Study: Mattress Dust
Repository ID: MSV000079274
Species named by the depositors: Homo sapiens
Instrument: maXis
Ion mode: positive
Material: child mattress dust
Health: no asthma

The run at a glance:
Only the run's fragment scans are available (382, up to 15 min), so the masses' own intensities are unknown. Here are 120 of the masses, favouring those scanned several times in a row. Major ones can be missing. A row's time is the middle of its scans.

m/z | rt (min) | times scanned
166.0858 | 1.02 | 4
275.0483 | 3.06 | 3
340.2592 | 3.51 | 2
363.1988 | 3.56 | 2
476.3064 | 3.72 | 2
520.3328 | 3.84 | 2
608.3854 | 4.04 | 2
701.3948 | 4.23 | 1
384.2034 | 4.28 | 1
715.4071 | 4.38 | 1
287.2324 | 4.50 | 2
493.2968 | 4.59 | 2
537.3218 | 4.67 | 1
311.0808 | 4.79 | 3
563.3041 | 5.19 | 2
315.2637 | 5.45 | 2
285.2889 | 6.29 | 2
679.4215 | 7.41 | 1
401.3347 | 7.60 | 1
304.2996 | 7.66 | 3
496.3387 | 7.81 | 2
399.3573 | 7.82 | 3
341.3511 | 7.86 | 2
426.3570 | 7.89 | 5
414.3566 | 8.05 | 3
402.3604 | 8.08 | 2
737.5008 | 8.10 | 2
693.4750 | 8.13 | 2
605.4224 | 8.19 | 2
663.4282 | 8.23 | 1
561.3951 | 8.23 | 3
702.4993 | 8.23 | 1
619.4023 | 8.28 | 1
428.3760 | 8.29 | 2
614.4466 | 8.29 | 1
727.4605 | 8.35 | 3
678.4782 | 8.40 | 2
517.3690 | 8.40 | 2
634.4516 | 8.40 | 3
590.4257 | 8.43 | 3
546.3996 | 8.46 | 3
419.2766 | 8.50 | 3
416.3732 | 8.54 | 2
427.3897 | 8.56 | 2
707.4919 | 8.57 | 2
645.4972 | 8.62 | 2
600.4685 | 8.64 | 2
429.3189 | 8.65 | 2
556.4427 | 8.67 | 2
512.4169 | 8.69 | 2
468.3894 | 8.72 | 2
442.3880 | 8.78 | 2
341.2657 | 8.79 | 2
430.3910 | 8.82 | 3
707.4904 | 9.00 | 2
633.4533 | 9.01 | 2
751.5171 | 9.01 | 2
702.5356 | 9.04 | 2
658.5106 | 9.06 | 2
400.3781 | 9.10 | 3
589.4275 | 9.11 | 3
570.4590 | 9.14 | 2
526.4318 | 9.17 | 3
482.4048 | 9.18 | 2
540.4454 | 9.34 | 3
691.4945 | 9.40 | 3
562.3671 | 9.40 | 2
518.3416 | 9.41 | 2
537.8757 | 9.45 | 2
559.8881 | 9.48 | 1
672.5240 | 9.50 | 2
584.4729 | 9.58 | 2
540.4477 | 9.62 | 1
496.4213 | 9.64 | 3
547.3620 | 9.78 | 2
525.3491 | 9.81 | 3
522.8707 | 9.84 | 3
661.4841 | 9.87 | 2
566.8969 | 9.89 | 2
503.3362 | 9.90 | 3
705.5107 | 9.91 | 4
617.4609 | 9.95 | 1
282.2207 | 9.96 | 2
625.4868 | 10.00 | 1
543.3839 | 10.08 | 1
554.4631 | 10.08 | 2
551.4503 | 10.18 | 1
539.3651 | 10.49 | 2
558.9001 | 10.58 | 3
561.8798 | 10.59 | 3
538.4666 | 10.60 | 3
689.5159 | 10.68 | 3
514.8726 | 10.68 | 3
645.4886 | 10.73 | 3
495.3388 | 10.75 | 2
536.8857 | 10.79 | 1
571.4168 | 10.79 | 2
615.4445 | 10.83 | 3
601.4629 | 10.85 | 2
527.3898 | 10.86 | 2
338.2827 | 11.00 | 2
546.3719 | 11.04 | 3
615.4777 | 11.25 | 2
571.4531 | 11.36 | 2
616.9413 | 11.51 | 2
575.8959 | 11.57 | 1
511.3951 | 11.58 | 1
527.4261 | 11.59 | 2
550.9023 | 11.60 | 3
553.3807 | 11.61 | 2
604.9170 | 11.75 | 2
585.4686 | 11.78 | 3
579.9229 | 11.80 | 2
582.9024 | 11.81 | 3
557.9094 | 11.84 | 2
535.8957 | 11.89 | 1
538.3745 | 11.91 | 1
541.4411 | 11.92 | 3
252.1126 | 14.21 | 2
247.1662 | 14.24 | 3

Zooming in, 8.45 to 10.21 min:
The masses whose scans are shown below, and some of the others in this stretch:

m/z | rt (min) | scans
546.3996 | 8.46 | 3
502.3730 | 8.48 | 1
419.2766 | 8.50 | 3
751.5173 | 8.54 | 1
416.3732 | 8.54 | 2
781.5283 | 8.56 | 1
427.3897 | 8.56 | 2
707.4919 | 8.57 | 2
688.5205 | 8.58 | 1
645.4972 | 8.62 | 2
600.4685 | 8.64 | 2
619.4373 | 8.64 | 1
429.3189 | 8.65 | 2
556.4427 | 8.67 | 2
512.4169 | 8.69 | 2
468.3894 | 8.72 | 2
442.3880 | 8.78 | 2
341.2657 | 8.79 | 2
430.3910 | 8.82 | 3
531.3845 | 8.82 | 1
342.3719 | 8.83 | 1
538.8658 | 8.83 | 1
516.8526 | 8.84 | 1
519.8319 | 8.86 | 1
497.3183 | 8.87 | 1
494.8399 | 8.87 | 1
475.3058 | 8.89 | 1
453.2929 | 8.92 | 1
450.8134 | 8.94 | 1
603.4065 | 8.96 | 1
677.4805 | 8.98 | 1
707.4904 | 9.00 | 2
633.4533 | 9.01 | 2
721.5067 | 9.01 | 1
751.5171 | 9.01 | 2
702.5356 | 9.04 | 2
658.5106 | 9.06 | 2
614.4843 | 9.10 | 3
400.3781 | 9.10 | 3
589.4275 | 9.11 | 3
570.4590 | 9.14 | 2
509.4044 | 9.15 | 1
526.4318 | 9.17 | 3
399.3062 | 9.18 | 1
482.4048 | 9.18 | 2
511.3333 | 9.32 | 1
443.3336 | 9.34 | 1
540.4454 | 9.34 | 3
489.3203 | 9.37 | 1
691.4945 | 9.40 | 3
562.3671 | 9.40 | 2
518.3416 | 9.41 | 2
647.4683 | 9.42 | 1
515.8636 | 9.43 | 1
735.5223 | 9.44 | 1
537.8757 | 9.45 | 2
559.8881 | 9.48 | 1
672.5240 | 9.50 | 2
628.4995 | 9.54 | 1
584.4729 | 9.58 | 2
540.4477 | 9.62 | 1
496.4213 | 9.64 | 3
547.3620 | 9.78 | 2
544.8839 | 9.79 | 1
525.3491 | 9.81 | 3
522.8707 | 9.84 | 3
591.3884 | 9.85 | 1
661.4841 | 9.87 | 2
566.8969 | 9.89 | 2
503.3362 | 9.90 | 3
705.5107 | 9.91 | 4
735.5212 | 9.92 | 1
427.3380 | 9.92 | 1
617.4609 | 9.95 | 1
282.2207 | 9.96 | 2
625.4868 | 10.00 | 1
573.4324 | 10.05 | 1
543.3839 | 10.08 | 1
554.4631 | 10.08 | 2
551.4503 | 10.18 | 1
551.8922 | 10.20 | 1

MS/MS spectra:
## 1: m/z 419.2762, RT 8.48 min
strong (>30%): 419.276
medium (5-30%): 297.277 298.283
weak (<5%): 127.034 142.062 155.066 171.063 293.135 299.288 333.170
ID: Best ion formula, uncertain: C23H40NaO5+. This ion alone may not settle the call. Estimated probability 0.57.
Peaks: m/z 419.276 C23H40NaO5+ (precursor) | m/z 333.170 C17H26NaO5+ | m/z 297.277 C19H37O2+ | m/z 293.135 C14H22NaO5+ | m/z 171.063 C6H12NaO4+ | m/z 155.066 C6H12NaO3+

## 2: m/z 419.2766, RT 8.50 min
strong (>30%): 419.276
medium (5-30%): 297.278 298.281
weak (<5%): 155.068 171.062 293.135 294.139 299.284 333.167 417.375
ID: Best ion formula, uncertain: C23H40NaO5+. This ion alone may not settle the call. Estimated probability 0.69.
Peaks: m/z 419.276 C23H40NaO5+ (precursor) | m/z 333.167 C17H26NaO5+ | m/z 297.278 C19H37O2+ | m/z 293.135 C14H22NaO5+ | m/z 171.062 C6H12NaO4+ | m/z 155.068 C6H12NaO3+

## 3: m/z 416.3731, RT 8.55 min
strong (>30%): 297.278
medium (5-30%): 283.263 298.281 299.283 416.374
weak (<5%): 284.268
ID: Best ion formula, uncertain: C24H50NO4+. Estimated probability 0.75.
Ranked candidates for C24H50NO4 [M]+: CCCCCCCCCCCCCCCCC(=O)OCC[N+](C)(CCO)CCO (in silico) 0.11 | something else 0.89
Peaks: m/z 416.374 C24H50NO4+ (precursor) | m/z 297.278 C19H37O2+ | m/z 283.263 C18H35O2+

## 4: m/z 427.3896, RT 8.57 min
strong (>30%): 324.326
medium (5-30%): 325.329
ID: Tentatively carboxymethyl-dimethyl-[3-(octadecanoylamino)propyl]azanium, CCCCCCCCCCCCCCCCCC(=O)NCCC[N+](C)(C)CC(=O)[O-] or a related isomer (C25H50N2O3, [M+H]+). Estimated probability 0.69.
Peaks: m/z 324.326 C21H42NO+

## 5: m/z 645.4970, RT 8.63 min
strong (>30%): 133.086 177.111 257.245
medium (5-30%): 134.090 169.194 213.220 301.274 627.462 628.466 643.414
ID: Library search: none. No confident formula. Precursor loses NH3 to 628.466. Fragments with one fitting formula: 169.194 C12H25+.

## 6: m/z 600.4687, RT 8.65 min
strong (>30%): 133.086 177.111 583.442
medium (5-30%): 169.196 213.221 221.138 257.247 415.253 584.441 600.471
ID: Tentatively Polidocanol, CCCCCCCCCCCCOCCOCCOCCOCCOCCOCCOCCOCCOCCO or a related isomer (C30H62O10, [M+NH4]+). Estimated probability 0.58. Likely class: Organooxygen compounds.
Peaks: m/z 600.471 C30H66NO10+ (precursor) | m/z 584.441 C29H62NO10+ | m/z 583.442 C30H63O10+ | m/z 415.253 C18H39O10+ | m/z 257.247 C16H33O2+ | m/z 221.138 C10H21O5+ | m/z 213.221 C14H29O+ | m/z 169.196 C12H25+ | m/z 133.086 C6H13O3+

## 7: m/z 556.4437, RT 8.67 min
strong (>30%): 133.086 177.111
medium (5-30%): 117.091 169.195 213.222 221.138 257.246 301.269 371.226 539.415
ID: Tentatively Octaethylene glycol monododecyl ether, CCCCCCCCCCCCOCCOCCOCCOCCOCCOCCOCCOCCO or a related isomer (C28H58O9, [M+NH4]+). Estimated probability 0.60. Likely class: Organooxygen compounds.
Peaks: m/z 539.415 C28H59O9+ | m/z 371.226 C16H35O9+ | m/z 257.246 C16H33O2+ | m/z 221.138 C10H21O5+ | m/z 213.222 C14H29O+ | m/z 169.195 C12H25+ | m/z 133.086 C6H13O3+ | m/z 117.091 C6H13O2+

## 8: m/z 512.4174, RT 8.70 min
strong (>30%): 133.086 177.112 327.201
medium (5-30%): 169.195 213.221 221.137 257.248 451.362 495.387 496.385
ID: Tentatively Dodecylheptaglycol, CCCCCCCCCCCCOCCOCCOCCOCCOCCOCCOCCO or a related isomer (C26H54O8, [M+NH4]+). Estimated probability 0.64. Likely class: Organooxygen compounds.
Peaks: m/z 496.385 C25H54NO8+ | m/z 495.387 C26H55O8+ | m/z 451.362 C24H51O7+ | m/z 327.201 C14H31O8+ | m/z 257.248 C16H33O2+ | m/z 221.137 C10H21O5+ | m/z 213.221 C14H29O+ | m/z 169.195 C12H25+ | m/z 133.086 C6H13O3+

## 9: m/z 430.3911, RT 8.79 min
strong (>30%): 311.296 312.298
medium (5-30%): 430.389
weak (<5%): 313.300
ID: Tentatively bis(2-hydroxyethyl)-methyl-(2-octadecanoyloxyethyl)azanium, CCCCCCCCCCCCCCCCCC(=O)OCC[N+](C)(CCO)CCO or a related isomer (C25H52NO4, [M]+). Estimated probability 0.62.
Peaks: m/z 430.389 C25H52NO4+ (precursor) | m/z 311.296 C20H39O2+

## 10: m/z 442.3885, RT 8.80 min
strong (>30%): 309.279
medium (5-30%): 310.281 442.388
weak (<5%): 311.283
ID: Best ion formula, uncertain: C26H52NO4+. This scan alone may not settle the call. Estimated probability 0.87.
Peaks: m/z 442.388 C26H52NO4+ (precursor) | m/z 309.279 C20H37O2+

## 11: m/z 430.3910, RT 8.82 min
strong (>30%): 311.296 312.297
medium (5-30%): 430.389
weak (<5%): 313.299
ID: Tentatively bis(2-hydroxyethyl)-methyl-(2-octadecanoyloxyethyl)azanium, CCCCCCCCCCCCCCCCCC(=O)OCC[N+](C)(CCO)CCO or a related isomer (C25H52NO4, [M]+). Estimated probability 0.62.
Peaks: m/z 430.389 C25H52NO4+ (precursor) | m/z 311.296 C20H39O2+

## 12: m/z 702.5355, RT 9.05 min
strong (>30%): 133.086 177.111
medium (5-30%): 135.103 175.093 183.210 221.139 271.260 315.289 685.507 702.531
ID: Ion C35H76NO12+, likely [M+NH4]+ of C35H72O12; structure open. Estimated probability 0.77.
Ranked candidates for C35H72O12 [M+NH4]+: CCCCCCCCCCCCCOCCOCCOCCOCCOCCOCCOCCOCCOCCOCCOCCO 0.32 | CC(C)CCCCCCCCCCOCCOCCOCCOCCOCCOCCOCCOCCOCCOCCOCCO 0.04 | something else 0.64
Peaks: m/z 702.531 C35H76NO12+ (precursor) | m/z 685.507 C35H73O12+ | m/z 315.289 C19H39O3+ | m/z 271.260 C17H35O2+ | m/z 221.139 C10H21O5+ | m/z 183.210 C13H27+ | m/z 135.103 C6H15O3+ | m/z 133.086 C6H13O3+

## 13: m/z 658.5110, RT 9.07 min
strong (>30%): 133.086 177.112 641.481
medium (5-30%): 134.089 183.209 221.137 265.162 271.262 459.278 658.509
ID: Tentatively C13-Alcohol-10-ethoxylate, CCCCCCCCCCCCCOCCOCCOCCOCCOCCOCCOCCOCCOCCOCCO or a related isomer (C33H68O11, [M+NH4]+). Estimated probability 0.52. Likely class: Organooxygen compounds.
Ranked candidates for C33H68O11 [M+NH4]+: C13-Alcohol-10-ethoxylate, CCCCCCCCCCCCCOCCOCCOCCOCCOCCOCCOCCOCCOCCOCCO 0.41 | CC(C)CCCCCCCCCCOCCOCCOCCOCCOCCOCCOCCOCCOCCOCCO 0.04 | something else 0.55
Peaks: m/z 658.509 C33H72NO11+ (precursor) | m/z 641.481 C33H69O11+ | m/z 459.278 C20H43O11+ | m/z 271.262 C17H35O2+ | m/z 265.162 C12H25O6+ | m/z 221.137 C10H21O5+ | m/z 183.209 C13H27+ | m/z 133.086 C6H13O3+

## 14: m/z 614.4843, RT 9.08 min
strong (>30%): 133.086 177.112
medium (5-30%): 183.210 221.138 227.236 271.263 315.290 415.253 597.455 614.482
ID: Tentatively CCCCCCCCCCCCCOCCOCCOCCOCCOCCOCCOCCOCCOCCO or a related isomer (C31H64O10, [M+NH4]+). Estimated probability 0.51. Likely class: Organooxygen compounds.
Ranked candidates for C31H64O10 [M+NH4]+: CCCCCCCCCCCCCOCCOCCOCCOCCOCCOCCOCCOCCOCCO 0.37 | CC(C)CCCCCCCCCCOCCOCCOCCOCCOCCOCCOCCOCCOCCO 0.06 | CCCCCCCCCCC(C)COCCOCCOCCOCCOCCOCCOCCOCCOCCO 0.04 | something else 0.53
Peaks: m/z 614.482 C31H68NO10+ (precursor) | m/z 597.455 C31H65O10+ | m/z 415.253 C18H39O10+ | m/z 315.290 C19H39O3+ | m/z 271.263 C17H35O2+ | m/z 227.236 C15H31O+ | m/z 221.138 C10H21O5+ | m/z 183.210 C13H27+ | m/z 133.086 C6H13O3+

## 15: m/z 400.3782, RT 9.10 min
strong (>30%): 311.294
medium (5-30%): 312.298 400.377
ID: Tentatively 2-hydroxyethyl-dimethyl-(2-octadecanoyloxyethyl)azanium, CCCCCCCCCCCCCCCCCC(=O)OCC[N+](C)(C)CCO or a related isomer (C24H50NO3, [M]+). Estimated probability 0.59.
Peaks: m/z 400.377 C24H50NO3+ (precursor) | m/z 311.294 C20H39O2+

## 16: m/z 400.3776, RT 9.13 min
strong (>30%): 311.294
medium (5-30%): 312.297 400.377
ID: Tentatively 2-hydroxyethyl-dimethyl-(2-octadecanoyloxyethyl)azanium, CCCCCCCCCCCCCCCCCC(=O)OCC[N+](C)(C)CCO or a related isomer (C24H50NO3, [M]+). Estimated probability 0.59.
Peaks: m/z 400.377 C24H50NO3+ (precursor) | m/z 311.294 C20H39O2+

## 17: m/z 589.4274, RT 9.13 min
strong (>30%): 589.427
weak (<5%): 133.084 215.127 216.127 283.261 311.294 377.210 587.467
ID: Ion C30H62NaO9+, likely [M+Na]+ of C30H62O9; structure open. This ion alone may not settle the call. Estimated probability 0.75.
Peaks: m/z 589.427 C30H62NaO9+ (precursor) | m/z 377.210 C16H34NaO8+ | m/z 311.294 C20H39O2+ | m/z 283.261 C18H35O2+ | m/z 133.084 C6H13O3+

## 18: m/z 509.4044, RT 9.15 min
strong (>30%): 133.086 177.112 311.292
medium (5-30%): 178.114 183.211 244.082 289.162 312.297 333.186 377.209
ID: Ion formula C27H57O8+; adduct and structure open. This ion alone may not settle the call. Some main peaks are unassigned, so the spectrum may be mixed.

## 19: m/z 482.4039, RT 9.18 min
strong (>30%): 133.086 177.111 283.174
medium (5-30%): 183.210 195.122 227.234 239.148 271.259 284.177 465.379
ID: Ion C25H56NO7+, likely [M+NH4]+ of C25H52O7; structure open. Estimated probability 0.86.
Ranked candidates for C25H52O7 [M+NH4]+: CCCCCCCCCCCCCOCCOCCOCCOCCOCCOCCO 0.24 | CCCCCCCCCCCC(C)OCCOCCOCCOCCOCCOCCO (in silico) 0.08 | something else 0.68
Peaks: m/z 465.379 C25H53O7+ | m/z 283.174 C12H27O7+ | m/z 239.148 C10H23O6+ | m/z 227.234 C15H31O+ | m/z 195.122 C8H19O5+ | m/z 183.210 C13H27+

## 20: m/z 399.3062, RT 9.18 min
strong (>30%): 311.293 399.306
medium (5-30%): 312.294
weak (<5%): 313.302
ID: Tentatively 2-[2-[2-(2-tridecan-7-yloxyethoxy)ethoxy]ethoxy]ethanol, CCCCCCC(CCCCCC)OCCOCCOCCOCCO or a related isomer (C21H44O5, [M+Na]+). Estimated probability 0.51. Likely class: Organooxygen compounds. This ion alone may not settle the call.
Peaks: m/z 399.306 C21H44NaO5+ (precursor) | m/z 311.293 C20H39O2+

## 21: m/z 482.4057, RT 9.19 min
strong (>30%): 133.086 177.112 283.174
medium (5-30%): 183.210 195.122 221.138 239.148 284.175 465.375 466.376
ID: Ion C25H56NO7+, likely [M+NH4]+ of C25H52O7; structure open. Estimated probability 0.86.
Ranked candidates for C25H52O7 [M+NH4]+: CCCCCCCCCCCCCOCCOCCOCCOCCOCCOCCO 0.24 | CCCCCCCCCCCC(C)OCCOCCOCCOCCOCCOCCO (in silico) 0.08 | something else 0.68
Peaks: m/z 466.376 C24H52NO7+ | m/z 465.375 C25H53O7+ | m/z 283.174 C12H27O7+ | m/z 239.148 C10H23O6+ | m/z 195.122 C8H19O5+ | m/z 183.210 C13H27+

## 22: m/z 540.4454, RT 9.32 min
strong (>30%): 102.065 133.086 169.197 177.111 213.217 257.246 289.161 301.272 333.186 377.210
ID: Ion C28H62NO8+, likely [M+NH4]+ of C28H58O8; structure open.

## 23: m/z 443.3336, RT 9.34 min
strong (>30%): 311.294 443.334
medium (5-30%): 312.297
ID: Ion C23H48NaO6+, likely [M+Na]+ of C23H48O6; structure open. Estimated probability 0.85. Likely class: Organooxygen compounds. This ion alone may not settle the call.
Peaks: m/z 443.334 C23H48NaO6+ (precursor) | m/z 311.294 C20H39O2+

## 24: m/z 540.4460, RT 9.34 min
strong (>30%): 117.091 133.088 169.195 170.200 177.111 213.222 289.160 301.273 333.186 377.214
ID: Best ion formula, uncertain: C28H62NO8+. This scan alone may not settle the call.

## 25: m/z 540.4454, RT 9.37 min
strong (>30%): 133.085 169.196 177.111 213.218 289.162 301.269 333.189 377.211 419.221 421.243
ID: Ion C28H62NO8+, likely [M+NH4]+ of C28H58O8; structure open.

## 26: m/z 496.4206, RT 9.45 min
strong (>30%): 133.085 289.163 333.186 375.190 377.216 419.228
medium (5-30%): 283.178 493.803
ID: Best ion formula, uncertain: C26H58NO7+.

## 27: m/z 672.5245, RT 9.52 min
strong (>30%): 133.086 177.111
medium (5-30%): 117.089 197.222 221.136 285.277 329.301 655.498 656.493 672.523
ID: Tentatively CCCCCCCCCCCCCCOCCOCCOCCOCCOCCOCCOCCOCCOCCOCCO or a related isomer (C34H70O11, [M+NH4]+). Estimated probability 0.51. Likely class: Organooxygen compounds.
Peaks: m/z 672.523 C34H74NO11+ (precursor) | m/z 656.493 C33H70NO11+ | m/z 655.498 C34H71O11+ | m/z 329.301 C20H41O3+ | m/z 285.277 C18H37O2+ | m/z 133.086 C6H13O3+

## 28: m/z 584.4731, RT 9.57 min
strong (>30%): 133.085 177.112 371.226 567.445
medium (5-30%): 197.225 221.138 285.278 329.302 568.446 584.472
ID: Tentatively CCCCCCCCCCCCCCOCCOCCOCCOCCOCCOCCOCCOCCO or a related isomer (C30H62O9, [M+NH4]+). Estimated probability 0.52. Likely class: Organooxygen compounds.
Peaks: m/z 584.472 C30H66NO9+ (precursor) | m/z 567.445 C30H63O9+ | m/z 371.226 C16H35O9+ | m/z 285.278 C18H37O2+ | m/z 221.138 C10H21O5+ | m/z 197.225 C14H29+ | m/z 133.085 C6H13O3+

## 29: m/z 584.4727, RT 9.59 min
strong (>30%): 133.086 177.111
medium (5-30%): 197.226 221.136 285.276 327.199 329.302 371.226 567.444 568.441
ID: Tentatively CCCCCCCCCCCCCCOCCOCCOCCOCCOCCOCCOCCOCCO or a related isomer (C30H62O9, [M+NH4]+). Estimated probability 0.52. Likely class: Organooxygen compounds.
Peaks: m/z 568.441 C29H62NO9+ | m/z 567.444 C30H63O9+ | m/z 371.226 C16H35O9+ | m/z 327.199 C14H31O8+ | m/z 285.276 C18H37O2+ | m/z 221.136 C10H21O5+ | m/z 197.226 C14H29+ | m/z 133.086 C6H13O3+

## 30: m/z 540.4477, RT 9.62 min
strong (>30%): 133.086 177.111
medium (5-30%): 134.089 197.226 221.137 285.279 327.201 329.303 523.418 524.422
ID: Ion C28H62NO8+, likely [M+NH4]+ of C28H58O8; structure open. Estimated probability 0.84. Likely class: Organooxygen compounds. This scan alone may not settle the call.
Ranked candidates for C28H58O8 [M+NH4]+: CCCCCCCCCCCCCCOCCOCCOCCOCCOCCOCCOCCO 0.36 | something else 0.64
Peaks: m/z 523.418 C28H59O8+ | m/z 327.201 C14H31O8+ | m/z 285.279 C18H37O2+ | m/z 197.226 C14H29+

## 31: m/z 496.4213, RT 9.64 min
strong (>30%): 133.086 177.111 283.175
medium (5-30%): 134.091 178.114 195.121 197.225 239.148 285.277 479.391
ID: Ion C26H58NO7+, likely [M+NH4]+ of C26H54O7; structure open. Estimated probability 0.89. Likely class: Organooxygen compounds. This scan alone may not settle the call.
Ranked candidates for C26H54O7 [M+NH4]+: 3,6,9,12,15,18-Hexaoxadotriacontan-1-ol, CCCCCCCCCCCCCCOCCOCCOCCOCCOCCOCCO 0.42 | something else 0.58
Peaks: m/z 479.391 C26H55O7+ | m/z 283.175 C12H27O7+ | m/z 239.148 C10H23O6+ | m/z 197.225 C14H29+ | m/z 195.121 C8H19O5+

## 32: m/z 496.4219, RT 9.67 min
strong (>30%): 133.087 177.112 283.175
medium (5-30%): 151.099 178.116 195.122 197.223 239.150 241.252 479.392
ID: Ion C26H58NO7+, likely [M+NH4]+ of C26H54O7; structure open. Estimated probability 0.89. Likely class: Organooxygen compounds. This scan alone may not settle the call.
Ranked candidates for C26H54O7 [M+NH4]+: 3,6,9,12,15,18-Hexaoxadotriacontan-1-ol, CCCCCCCCCCCCCCOCCOCCOCCOCCOCCOCCO 0.42 | something else 0.58
Peaks: m/z 479.392 C26H55O7+ | m/z 283.175 C12H27O7+ | m/z 241.252 C16H33O+ | m/z 239.150 C10H23O6+ | m/z 195.122 C8H19O5+

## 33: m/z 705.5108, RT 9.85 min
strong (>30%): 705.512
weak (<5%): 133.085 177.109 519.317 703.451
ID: Best ion formula, uncertain: C36H74NaO11+.

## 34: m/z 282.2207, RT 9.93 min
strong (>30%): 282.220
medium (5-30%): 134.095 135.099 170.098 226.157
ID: [M+H]+ of C20H27N, probably DBDPA, CC(C)(C)c1ccc(Nc2ccc(C(C)(C)C)cc2)cc1. Estimated probability 0.79. Likely class: Benzene and substituted derivatives.
Ranked candidates for C20H27N [M+H]+: DBDPA, CC(C)(C)c1ccc(Nc2ccc(C(C)(C)C)cc2)cc1 0.79 | something else 0.21
Peaks: m/z 282.220 C20H28N+ (precursor) | m/z 226.157 C16H20N+ | m/z 170.098 C12H12N+ | m/z 134.095 C9H12N+

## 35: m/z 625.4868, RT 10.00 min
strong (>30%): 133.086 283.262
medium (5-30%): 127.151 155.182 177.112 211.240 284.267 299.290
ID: Tentatively CCCCCCCCCCCCCCCOCCOCCOCCOCCOCCOCCOCCOCCOCCO or a related isomer (C33H68O10, [M+H]+). Estimated probability 0.55.
Peaks: m/z 283.262 C18H35O2+ | m/z 211.240 C15H31+ | m/z 133.086 C6H13O3+

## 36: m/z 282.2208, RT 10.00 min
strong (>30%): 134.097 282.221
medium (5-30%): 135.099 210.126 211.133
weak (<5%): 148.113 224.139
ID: [M+H]+ of C20H27N; best candidate, uncertain: N-phenyl-4-(2,4,4-trimethylpentan-2-yl)aniline, CC(C)(C)CC(C)(C)c1ccc(Nc2ccccc2)cc1. Estimated probability 0.57. Likely class: Benzene and substituted derivatives.
Ranked candidates for C20H27N [M+H]+: N-phenyl-4-(2,4,4-trimethylpentan-2-yl)aniline, CC(C)(C)CC(C)(C)c1ccc(Nc2ccccc2)cc1 0.57 | DBDPA, CC(C)(C)c1ccc(Nc2ccc(C(C)(C)C)cc2)cc1 0.10 | 4-(2-methylheptan-2-yl)-N-phenylaniline, CCCCCC(C)(C)c1ccc(Nc2ccccc2)cc1 0.06 | something else 0.27
Peaks: m/z 282.221 C20H28N+ (precursor) | m/z 210.126 C15H16N+ | m/z 148.113 C10H14N+ | m/z 134.097 C9H12N+

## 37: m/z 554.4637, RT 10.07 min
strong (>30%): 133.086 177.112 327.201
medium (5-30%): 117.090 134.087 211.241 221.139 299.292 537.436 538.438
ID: Tentatively CCCCCCCCCCCCCCCOCCOCCOCCOCCOCCOCCOCCO or a related isomer (C29H60O8, [M+NH4]+). Estimated probability 0.54. Likely class: Organooxygen compounds.
Peaks: m/z 537.436 C29H61O8+ | m/z 327.201 C14H31O8+ | m/z 299.292 C19H39O2+ | m/z 211.241 C15H31+ | m/z 117.090 C6H13O2+

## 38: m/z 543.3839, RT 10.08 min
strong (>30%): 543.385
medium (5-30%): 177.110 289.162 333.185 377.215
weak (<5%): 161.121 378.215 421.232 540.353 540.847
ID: Ion formula C28H56NaO8+; adduct and structure open. This ion alone may not settle the call.

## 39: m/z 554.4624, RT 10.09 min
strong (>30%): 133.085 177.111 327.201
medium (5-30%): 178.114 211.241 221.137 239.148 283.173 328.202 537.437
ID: Tentatively CCCCCCCCCCCCCCCOCCOCCOCCOCCOCCOCCOCCO or a related isomer (C29H60O8, [M+NH4]+). Estimated probability 0.54. Likely class: Organooxygen compounds.
Peaks: m/z 537.437 C29H61O8+ | m/z 327.201 C14H31O8+ | m/z 283.173 C12H27O7+ | m/z 239.148 C10H23O6+ | m/z 211.241 C15H31+

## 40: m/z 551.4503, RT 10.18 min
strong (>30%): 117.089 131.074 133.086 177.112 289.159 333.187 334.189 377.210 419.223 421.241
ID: Best ion formula, uncertain: C30H63O8+. This ion alone may not settle the call. Some main peaks are unassigned, so the spectrum may be mixed.

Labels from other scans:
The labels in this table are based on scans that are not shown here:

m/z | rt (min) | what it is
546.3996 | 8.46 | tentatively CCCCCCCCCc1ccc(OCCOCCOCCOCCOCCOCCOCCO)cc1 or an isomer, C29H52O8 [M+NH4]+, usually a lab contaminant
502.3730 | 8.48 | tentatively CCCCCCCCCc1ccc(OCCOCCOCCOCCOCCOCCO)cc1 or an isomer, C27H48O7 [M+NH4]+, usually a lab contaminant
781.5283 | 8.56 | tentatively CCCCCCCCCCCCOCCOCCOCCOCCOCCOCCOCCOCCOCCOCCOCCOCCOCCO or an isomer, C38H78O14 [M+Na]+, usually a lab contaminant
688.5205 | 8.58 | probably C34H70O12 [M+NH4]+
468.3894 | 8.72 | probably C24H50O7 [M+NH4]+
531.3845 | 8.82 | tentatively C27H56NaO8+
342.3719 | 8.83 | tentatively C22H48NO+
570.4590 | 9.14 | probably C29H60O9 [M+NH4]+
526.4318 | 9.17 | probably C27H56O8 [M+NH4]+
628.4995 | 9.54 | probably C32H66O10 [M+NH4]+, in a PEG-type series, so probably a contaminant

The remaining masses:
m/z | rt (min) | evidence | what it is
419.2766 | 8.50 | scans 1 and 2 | tentatively C23H40NaO5+
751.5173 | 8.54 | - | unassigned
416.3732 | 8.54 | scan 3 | tentatively C24H50NO4+
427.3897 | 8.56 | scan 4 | tentatively carboxymethyl-dimethyl-[3-(octadecanoylamino)propyl]azanium or an isomer, C25H50N2O3 [M+H]+, usually a lab contaminant
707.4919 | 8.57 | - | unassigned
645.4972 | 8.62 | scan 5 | unassigned
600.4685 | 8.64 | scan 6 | tentatively Polidocanol or an isomer, C30H62O10 [M+NH4]+, usually a lab contaminant
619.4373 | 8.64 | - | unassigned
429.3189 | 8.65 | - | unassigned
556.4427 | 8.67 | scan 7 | tentatively Octaethylene glycol monododecyl ether or an isomer, C28H58O9 [M+NH4]+, usually a lab contaminant
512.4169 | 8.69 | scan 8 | tentatively Dodecylheptaglycol or an isomer, C26H54O8 [M+NH4]+, usually a lab contaminant
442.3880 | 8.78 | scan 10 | tentatively C26H52NO4+
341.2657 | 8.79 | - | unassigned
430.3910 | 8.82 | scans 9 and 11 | tentatively bis(2-hydroxyethyl)-methyl-(2-octadecanoyloxyethyl)azanium or an isomer, C25H52NO4 [M]+, usually a lab contaminant
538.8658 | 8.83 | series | likely a PEG-type polymer or detergent, in a series 44.026 Da apart in neutral mass
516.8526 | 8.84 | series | likely a PEG-type polymer or detergent, in a series 44.026 Da apart in neutral mass
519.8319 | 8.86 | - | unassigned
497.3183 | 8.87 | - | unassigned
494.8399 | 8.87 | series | likely a PEG-type polymer or detergent, in a series 44.026 Da apart in neutral mass
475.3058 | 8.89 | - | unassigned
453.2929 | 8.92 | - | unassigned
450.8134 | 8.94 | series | likely a PEG-type polymer or detergent, in a series 44.026 Da apart in neutral mass
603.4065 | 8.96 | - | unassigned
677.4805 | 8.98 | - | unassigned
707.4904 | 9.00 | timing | probably [M+Na]+ of the molecule that gives 702.5356 (C35H72O12)
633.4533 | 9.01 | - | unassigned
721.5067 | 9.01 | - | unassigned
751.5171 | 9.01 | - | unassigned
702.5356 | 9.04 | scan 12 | probably C35H72O12 [M+NH4]+
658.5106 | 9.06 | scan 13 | tentatively C13-Alcohol-10-ethoxylate or an isomer, C33H68O11 [M+NH4]+, usually a lab contaminant
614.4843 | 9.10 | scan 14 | tentatively CCCCCCCCCCCCCOCCOCCOCCOCCOCCOCCOCCOCCOCCO or an isomer, C31H64O10 [M+NH4]+, usually a lab contaminant
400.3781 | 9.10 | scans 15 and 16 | tentatively 2-hydroxyethyl-dimethyl-(2-octadecanoyloxyethyl)azanium or an isomer, C24H50NO3 [M]+, usually a lab contaminant
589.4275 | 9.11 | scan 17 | probably C30H62O9 [M+Na]+
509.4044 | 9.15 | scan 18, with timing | probably [M+H]+ of the molecule that gives 526.4318 (C27H56O8)
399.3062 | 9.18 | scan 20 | tentatively 2-[2-[2-(2-tridecan-7-yloxyethoxy)ethoxy]ethoxy]ethanol or an isomer, C21H44O5 [M+Na]+, usually a lab contaminant
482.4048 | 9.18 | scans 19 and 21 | probably C25H52O7 [M+NH4]+
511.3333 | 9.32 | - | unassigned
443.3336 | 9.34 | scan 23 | probably C23H48O6 [M+Na]+
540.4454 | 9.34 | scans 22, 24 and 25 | probably C28H58O8 [M+NH4]+, in a PEG-type series, so probably a contaminant
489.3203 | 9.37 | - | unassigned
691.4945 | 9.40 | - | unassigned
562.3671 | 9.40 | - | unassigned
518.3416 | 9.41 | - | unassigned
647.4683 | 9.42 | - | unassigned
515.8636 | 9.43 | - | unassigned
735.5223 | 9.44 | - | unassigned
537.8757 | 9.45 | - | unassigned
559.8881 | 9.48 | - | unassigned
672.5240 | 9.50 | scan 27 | tentatively CCCCCCCCCCCCCCOCCOCCOCCOCCOCCOCCOCCOCCOCCOCCO or an isomer, C34H70O11 [M+NH4]+, usually a lab contaminant
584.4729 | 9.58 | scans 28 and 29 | tentatively CCCCCCCCCCCCCCOCCOCCOCCOCCOCCOCCOCCOCCO or an isomer, C30H62O9 [M+NH4]+, usually a lab contaminant
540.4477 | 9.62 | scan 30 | probably C28H58O8 [M+NH4]+, in a PEG-type series, so probably a contaminant
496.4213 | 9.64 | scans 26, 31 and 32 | probably C26H54O7 [M+NH4]+, in a PEG-type series, so probably a contaminant
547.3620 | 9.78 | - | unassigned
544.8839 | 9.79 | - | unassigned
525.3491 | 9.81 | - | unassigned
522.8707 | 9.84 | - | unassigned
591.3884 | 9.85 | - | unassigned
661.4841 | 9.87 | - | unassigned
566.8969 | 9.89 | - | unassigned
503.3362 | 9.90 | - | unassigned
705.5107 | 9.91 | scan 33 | tentatively C36H74NaO11+
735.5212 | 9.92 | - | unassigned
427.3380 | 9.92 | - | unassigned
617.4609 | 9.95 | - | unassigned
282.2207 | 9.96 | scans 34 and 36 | likely DBDPA, C20H27N [M+H]+, usually a lab contaminant
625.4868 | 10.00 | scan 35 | tentatively CCCCCCCCCCCCCCCOCCOCCOCCOCCOCCOCCOCCOCCOCCO or an isomer, C33H68O10 [M+H]+, usually a lab contaminant
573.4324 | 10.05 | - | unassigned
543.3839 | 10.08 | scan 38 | probably C28H56NaO8+
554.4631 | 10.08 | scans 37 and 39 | tentatively CCCCCCCCCCCCCCCOCCOCCOCCOCCOCCOCCOCCO or an isomer, C29H60O8 [M+NH4]+, usually a lab contaminant
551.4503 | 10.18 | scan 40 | tentatively C30H63O8+ (the spectrum may be mixed)
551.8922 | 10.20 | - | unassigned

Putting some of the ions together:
- At 9.04 min, 2 masses probably come from one molecule, C35H72O12: 702.5356 [M+NH4]+ and 707.4904 [M+Na]+.
- At 9.17 min, 2 masses probably come from one molecule, C27H56O8: 526.4318 [M+NH4]+ and 509.4044 [M+H]+.